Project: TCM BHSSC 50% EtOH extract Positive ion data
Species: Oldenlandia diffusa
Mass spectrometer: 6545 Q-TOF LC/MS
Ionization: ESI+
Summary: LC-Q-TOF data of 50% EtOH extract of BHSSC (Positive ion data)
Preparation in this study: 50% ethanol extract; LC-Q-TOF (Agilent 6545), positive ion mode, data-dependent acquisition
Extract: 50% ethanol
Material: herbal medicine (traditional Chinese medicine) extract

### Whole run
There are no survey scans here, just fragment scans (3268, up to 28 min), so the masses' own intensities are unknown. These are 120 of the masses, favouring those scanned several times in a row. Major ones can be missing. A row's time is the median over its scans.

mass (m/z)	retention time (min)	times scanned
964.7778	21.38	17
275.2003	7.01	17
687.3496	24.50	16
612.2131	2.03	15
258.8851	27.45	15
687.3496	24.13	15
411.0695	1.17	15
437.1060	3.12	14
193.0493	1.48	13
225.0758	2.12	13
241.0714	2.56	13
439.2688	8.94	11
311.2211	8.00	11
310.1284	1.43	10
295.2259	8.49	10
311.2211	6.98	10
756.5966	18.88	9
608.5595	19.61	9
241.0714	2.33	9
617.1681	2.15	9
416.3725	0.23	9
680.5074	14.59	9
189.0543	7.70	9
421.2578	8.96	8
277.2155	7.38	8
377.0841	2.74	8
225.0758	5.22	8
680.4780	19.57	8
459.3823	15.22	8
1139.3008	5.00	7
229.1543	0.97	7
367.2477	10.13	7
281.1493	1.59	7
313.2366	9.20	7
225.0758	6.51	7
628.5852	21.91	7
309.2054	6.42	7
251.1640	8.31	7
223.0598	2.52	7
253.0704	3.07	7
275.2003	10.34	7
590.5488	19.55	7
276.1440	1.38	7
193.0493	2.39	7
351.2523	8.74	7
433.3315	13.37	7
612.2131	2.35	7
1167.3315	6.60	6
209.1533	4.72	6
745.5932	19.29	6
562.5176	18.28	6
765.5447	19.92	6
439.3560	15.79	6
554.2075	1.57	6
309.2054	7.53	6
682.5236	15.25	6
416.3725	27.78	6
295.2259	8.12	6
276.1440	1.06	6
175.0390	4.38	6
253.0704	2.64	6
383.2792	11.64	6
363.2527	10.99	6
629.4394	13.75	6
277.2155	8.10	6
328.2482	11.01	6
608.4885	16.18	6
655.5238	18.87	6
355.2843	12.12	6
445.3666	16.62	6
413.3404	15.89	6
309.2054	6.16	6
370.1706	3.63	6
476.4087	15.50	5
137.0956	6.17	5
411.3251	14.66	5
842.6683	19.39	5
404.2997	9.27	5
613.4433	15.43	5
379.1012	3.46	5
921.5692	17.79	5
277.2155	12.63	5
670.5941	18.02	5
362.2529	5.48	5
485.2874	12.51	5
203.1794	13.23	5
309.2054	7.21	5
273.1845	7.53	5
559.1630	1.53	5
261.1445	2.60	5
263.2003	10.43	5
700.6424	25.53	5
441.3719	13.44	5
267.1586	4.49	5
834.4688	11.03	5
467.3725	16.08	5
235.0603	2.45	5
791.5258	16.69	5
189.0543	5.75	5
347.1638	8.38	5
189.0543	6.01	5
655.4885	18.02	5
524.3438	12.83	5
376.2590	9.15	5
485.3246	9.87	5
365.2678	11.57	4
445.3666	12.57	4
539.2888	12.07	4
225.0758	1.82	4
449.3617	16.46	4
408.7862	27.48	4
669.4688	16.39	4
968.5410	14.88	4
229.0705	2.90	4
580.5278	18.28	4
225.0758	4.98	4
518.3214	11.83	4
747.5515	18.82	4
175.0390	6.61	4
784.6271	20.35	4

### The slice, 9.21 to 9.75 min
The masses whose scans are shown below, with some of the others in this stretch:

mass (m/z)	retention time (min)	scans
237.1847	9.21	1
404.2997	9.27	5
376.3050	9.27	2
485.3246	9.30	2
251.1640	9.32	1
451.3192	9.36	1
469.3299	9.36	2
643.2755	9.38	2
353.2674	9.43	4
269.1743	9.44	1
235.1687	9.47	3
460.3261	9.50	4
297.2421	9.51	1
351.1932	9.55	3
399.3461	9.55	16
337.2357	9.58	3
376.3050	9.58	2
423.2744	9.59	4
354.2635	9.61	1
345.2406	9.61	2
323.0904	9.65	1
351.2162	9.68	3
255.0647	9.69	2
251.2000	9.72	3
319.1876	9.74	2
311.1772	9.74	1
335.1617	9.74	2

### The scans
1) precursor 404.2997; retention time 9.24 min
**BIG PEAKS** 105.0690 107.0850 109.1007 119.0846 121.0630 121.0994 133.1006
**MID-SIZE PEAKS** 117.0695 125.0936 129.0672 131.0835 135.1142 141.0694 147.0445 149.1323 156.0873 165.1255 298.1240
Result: Tentative composition C21H42NO6+.
Annotated peaks:
  149.1323 C11H17+
  141.0694 C11H9+
  119.0846 C9H11+
  117.0695 C9H9+
  109.1007 C8H13+
  107.0850 C8H11+
  105.0690 C8H9+

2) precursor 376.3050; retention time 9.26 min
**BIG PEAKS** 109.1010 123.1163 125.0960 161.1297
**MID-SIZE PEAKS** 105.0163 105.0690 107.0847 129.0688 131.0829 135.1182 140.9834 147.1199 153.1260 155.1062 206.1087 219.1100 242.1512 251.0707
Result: Composition C20H42NO5+; not identified further.
Annotated peaks:
  155.1062 C9H15O2+
  153.1260 C10H17O+
  129.0688 C10H9+
  125.0960 C8H13O+
  123.1163 C9H15+
  109.1010 C8H13+
  107.0847 C8H11+
  105.0690 C8H9+

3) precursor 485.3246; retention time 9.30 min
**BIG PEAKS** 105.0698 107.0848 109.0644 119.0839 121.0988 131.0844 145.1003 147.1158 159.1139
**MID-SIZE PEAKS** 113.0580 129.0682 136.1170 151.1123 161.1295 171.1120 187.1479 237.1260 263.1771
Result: Composition C30H45O5+; not identified further.
Annotated peaks:
  237.1260 C17H17O+
  187.1479 C14H19+
  147.1158 C11H15+
  145.1003 C11H13+
  131.0844 C10H11+
  119.0839 C9H11+
  109.0644 C7H9O+
  107.0848 C8H11+
  105.0698 C8H9+

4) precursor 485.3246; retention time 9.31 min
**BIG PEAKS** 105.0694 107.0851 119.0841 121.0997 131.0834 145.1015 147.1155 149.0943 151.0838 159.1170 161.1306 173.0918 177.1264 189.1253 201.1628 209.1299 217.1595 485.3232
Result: Composition C30H45O5+; not identified further.

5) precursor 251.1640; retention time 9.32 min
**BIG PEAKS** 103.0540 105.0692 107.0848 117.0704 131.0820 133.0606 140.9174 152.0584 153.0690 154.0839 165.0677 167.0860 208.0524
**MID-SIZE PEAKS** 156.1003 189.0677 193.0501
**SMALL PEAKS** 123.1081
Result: Fragments with one fitting formula: 107.0848 C8H11+, 105.0692 C8H9+, 103.0540 C8H7+.

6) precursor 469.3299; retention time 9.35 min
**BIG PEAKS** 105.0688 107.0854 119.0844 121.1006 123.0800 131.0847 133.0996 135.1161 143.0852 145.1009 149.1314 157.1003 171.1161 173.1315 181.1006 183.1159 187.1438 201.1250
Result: Composition C30H45O4+; not identified further.
Annotated peaks:
  183.1159 C14H15+
  181.1006 C14H13+
  173.1315 C13H17+
  171.1161 C13H15+
  157.1003 C12H13+
  149.1314 C11H17+
  145.1009 C11H13+
  143.0852 C11H11+
  135.1161 C10H15+
  131.0847 C10H11+
  123.0800 C8H11O+
  119.0844 C9H11+
  107.0854 C8H11+
  105.0688 C8H9+

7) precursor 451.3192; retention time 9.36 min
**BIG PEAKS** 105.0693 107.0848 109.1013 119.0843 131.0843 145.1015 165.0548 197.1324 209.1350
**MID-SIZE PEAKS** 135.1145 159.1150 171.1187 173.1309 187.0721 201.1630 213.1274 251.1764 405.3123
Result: Composition C30H43O3+; not identified further.
Annotated peaks:
  405.3123 C29H41O+ (CH2O2 lost)
  201.1630 C15H21+
  197.1324 C15H17+
  173.1309 C13H17+
  131.0843 C10H11+
  119.0843 C9H11+
  109.1013 C8H13+
  107.0848 C8H11+
  105.0693 C8H9+

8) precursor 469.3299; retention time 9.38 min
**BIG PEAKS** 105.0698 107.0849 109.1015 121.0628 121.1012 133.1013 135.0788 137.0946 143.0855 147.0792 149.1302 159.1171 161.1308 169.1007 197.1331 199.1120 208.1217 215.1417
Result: Composition C30H45O4+; not identified further.
Annotated peaks:
  215.1417 C15H19O+
  169.1007 C13H13+
  161.1308 C12H17+
  147.0792 C10H11O+
  143.0855 C11H11+
  137.0946 C9H13O+
  135.0788 C9H11O+
  109.1015 C8H13+
  107.0849 C8H11+
  105.0698 C8H9+

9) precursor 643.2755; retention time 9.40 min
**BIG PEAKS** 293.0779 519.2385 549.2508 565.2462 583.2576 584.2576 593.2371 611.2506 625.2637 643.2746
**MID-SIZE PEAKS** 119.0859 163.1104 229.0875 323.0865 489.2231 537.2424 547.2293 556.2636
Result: Ion C35H39N4O8+, likely [M+H]+ of C35H38N4O8; structure open. Likely class: Tetrapyrroles and derivatives.
Chance of each structure for C35H38N4O8 [M+H]+:
  Ep-PxB-6, C=CC1=C(C)C(=Cc2[nH]c(C3c4[nH]c(Cc5[nH]c(C=O)c(C)c5CCO)c(C)c4C(=O)C3C(=O)OC)c(CCC(=O)O)c2C)NC1=O 8%
  COC(=O)C1C(=O)C2=C(C)c3cc4nc(cc5[nH]c(cc6[nH]c(c1c2n3)C(CCC(=O)O)C6C)c(C)c5C(C)O)C(C)C4CC(=O)O (in silico) 4%
  none of these 88%
Annotated peaks:
  643.2746 precursor
  625.2637 C35H37N4O7+ (H2O lost)
  593.2371 C34H33N4O6+
  537.2424 C29H35N3O7+•
  323.0865 C14H15N2O7+
  293.0779 C16H11N3O3+•
  229.0875 C17H11N+•
  163.1104 C11H15O+
  119.0859 C9H11+

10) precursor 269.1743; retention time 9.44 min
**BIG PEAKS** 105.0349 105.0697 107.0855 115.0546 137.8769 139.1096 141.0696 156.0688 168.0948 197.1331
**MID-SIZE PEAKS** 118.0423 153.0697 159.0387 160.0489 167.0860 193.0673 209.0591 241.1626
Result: Tentative composition C15H25O4+.

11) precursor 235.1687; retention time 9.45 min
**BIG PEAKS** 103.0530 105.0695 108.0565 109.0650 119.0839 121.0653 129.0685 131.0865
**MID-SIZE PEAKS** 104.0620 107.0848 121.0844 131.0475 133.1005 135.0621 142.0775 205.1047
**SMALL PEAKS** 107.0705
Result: Composition C15H23O2+; not identified further.
Annotated peaks:
  129.0685 C10H9+
  109.0650 C7H9O+
  108.0565 C7H8O+•
  107.0848 C8H11+
  105.0695 C8H9+
  103.0530 C8H7+

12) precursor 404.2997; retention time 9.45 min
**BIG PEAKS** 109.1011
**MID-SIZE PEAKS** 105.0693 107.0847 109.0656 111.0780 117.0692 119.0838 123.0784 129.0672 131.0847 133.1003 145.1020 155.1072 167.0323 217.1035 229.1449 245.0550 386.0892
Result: Composition C21H42NO6+; not identified further.
Annotated peaks:
  167.0323 C8H7O4+
  131.0847 C10H11+
  117.0692 C9H9+
  109.1011 C8H13+
  107.0847 C8H11+
  105.0693 C8H9+

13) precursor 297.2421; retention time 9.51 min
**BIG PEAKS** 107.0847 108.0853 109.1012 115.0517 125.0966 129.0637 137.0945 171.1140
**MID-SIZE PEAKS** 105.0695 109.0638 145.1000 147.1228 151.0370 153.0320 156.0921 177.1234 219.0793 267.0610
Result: Ion C18H33O3+, likely [M+H]+ of C18H32O3; structure open.

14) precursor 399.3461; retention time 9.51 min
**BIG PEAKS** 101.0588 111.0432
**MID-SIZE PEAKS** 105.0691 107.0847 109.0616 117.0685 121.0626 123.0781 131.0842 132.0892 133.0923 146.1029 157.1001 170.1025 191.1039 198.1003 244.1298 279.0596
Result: Ion C24H47O4+, likely [M+H]+ of C24H46O4; structure open. Likely class: Fatty Acyls.
Annotated peaks:
  157.1001 C12H13+
  131.0842 C10H11+
  117.0685 C9H9+
  111.0432 C6H7O2+
  107.0847 C8H11+
  105.0691 C8H9+
  101.0588 C5H9O2+

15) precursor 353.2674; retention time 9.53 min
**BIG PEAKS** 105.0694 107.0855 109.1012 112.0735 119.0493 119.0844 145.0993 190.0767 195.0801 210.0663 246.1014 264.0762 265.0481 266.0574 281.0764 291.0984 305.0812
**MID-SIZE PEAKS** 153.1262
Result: Tentative composition C21H37O4+. Much of the strong signal is not assigned to this ion.

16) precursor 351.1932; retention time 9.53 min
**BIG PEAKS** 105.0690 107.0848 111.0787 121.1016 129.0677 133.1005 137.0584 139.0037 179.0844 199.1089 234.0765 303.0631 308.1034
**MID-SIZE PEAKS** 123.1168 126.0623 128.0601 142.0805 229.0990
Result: Fragments with one fitting formula: 123.1168 C9H15+, 107.0848 C8H11+, 105.0690 C8H9+.

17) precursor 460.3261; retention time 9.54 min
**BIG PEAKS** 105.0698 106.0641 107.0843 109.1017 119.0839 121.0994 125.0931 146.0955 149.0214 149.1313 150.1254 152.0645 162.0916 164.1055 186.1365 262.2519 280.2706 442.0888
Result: Tentative composition C24H46NO7+.

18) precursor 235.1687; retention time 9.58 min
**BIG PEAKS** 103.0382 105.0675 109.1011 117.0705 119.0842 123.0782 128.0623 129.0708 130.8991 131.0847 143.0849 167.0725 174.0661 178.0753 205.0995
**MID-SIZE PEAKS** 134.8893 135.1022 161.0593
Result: Tentative composition C15H23O2+. Much of the strong signal is not assigned to this ion.

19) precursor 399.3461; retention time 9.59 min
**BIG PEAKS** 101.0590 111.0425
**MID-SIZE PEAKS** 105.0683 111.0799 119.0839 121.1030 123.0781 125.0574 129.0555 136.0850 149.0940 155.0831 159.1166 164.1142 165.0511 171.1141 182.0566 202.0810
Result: Ion C24H47O4+, likely [M+H]+ of C24H46O4; structure open. Much of the strong signal is not assigned to this ion.

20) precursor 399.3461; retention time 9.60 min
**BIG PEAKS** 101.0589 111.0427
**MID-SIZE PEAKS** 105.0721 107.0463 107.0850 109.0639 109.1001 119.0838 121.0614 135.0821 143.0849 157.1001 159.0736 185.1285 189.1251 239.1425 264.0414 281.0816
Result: Ion C24H47O4+, likely [M+H]+ of C24H46O4; structure open. Likely class: Fatty Acyls.
Annotated peaks:
  157.1001 C12H13+
  143.0849 C11H11+
  111.0427 C6H7O2+
  109.1001 C8H13+
  109.0639 C7H9O+
  107.0850 C8H11+
  101.0589 C5H9O2+

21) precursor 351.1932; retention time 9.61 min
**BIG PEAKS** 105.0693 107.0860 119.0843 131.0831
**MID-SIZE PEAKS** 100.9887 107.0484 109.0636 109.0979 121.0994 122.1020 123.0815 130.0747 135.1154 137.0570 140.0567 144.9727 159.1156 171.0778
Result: Fragments with one fitting formula: 159.1156 C12H15+, 119.0843 C9H11+, 107.0484 C7H7O+, 105.0693 C8H9+.

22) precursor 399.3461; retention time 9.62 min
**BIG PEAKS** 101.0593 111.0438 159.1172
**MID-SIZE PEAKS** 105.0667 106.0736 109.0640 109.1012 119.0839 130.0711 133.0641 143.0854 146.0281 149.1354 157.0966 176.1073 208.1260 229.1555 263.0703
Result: Ion C24H47O4+, likely [M+H]+ of C24H46O4; structure open. Likely class: Fatty Acyls.
Annotated peaks:
  143.0854 C11H11+
  133.0641 C9H9O+
  111.0438 C6H7O2+
  109.1012 C8H13+
  109.0640 C7H9O+
  101.0593 C5H9O2+

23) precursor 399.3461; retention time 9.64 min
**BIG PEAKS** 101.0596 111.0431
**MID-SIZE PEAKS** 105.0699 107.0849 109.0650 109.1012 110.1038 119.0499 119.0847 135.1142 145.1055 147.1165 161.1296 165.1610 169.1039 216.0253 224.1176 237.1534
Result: Ion C24H47O4+, likely [M+H]+ of C24H46O4; structure open. Likely class: Fatty Acyls.
Annotated peaks:
  147.1165 C11H15+
  119.0847 C9H11+
  111.0431 C6H7O2+
  109.1012 C8H13+
  109.0650 C7H9O+
  107.0849 C8H11+
  105.0699 C8H9+
  101.0596 C5H9O2+

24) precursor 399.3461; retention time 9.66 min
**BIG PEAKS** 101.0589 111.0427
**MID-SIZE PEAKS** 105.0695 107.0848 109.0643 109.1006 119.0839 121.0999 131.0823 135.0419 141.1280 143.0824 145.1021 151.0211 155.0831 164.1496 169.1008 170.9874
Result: Ion C24H47O4+, likely [M+H]+ of C24H46O4; structure open. Likely class: Fatty Acyls.
Annotated peaks:
  111.0427 C6H7O2+
  109.1006 C8H13+
  109.0643 C7H9O+
  107.0848 C8H11+
  105.0695 C8H9+
  101.0589 C5H9O2+

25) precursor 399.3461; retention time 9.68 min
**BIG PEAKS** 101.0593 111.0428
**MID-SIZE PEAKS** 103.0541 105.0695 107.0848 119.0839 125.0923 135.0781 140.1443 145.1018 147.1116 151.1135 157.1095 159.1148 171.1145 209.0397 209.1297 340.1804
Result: Ion C24H47O4+, likely [M+H]+ of C24H46O4; structure open. Likely class: Fatty Acyls.
Annotated peaks:
  111.0428 C6H7O2+
  107.0848 C8H11+
  105.0695 C8H9+
  103.0541 C8H7+
  101.0593 C5H9O2+

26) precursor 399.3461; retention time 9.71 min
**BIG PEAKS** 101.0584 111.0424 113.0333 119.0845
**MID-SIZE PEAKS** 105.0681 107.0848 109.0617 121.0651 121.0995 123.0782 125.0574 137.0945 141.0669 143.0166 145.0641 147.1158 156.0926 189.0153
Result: Tentative composition C24H47O4+. Much of the strong signal is not assigned to this ion.

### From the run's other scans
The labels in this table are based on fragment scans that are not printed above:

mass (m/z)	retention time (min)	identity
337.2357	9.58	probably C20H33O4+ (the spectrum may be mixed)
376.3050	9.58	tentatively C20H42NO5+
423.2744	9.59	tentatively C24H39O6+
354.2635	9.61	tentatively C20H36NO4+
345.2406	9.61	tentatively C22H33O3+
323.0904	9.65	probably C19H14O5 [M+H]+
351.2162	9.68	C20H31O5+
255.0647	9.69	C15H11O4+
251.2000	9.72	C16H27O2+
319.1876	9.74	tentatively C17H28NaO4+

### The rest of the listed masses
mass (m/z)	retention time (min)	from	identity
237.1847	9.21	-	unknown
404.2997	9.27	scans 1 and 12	tentatively C21H42NO6+
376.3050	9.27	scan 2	C20H42NO5+
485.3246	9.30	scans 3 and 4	C30H45O5+
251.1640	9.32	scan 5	unknown
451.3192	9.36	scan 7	C30H43O3+
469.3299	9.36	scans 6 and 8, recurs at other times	C30H45O4+ (perhaps background, or a peak's tail)
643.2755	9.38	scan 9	probably C35H38N4O8 [M+H]+
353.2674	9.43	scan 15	tentatively C21H37O4+ (the spectrum may be mixed)
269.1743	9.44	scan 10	tentatively C15H25O4+
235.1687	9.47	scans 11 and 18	C15H23O2+
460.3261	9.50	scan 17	tentatively C24H46NO7+
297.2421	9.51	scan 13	probably C18H32O3 [M+H]+
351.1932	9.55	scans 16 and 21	unknown
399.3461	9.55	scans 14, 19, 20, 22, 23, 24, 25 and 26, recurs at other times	probably C24H46O4 [M+H]+ (perhaps background, or a peak's tail)
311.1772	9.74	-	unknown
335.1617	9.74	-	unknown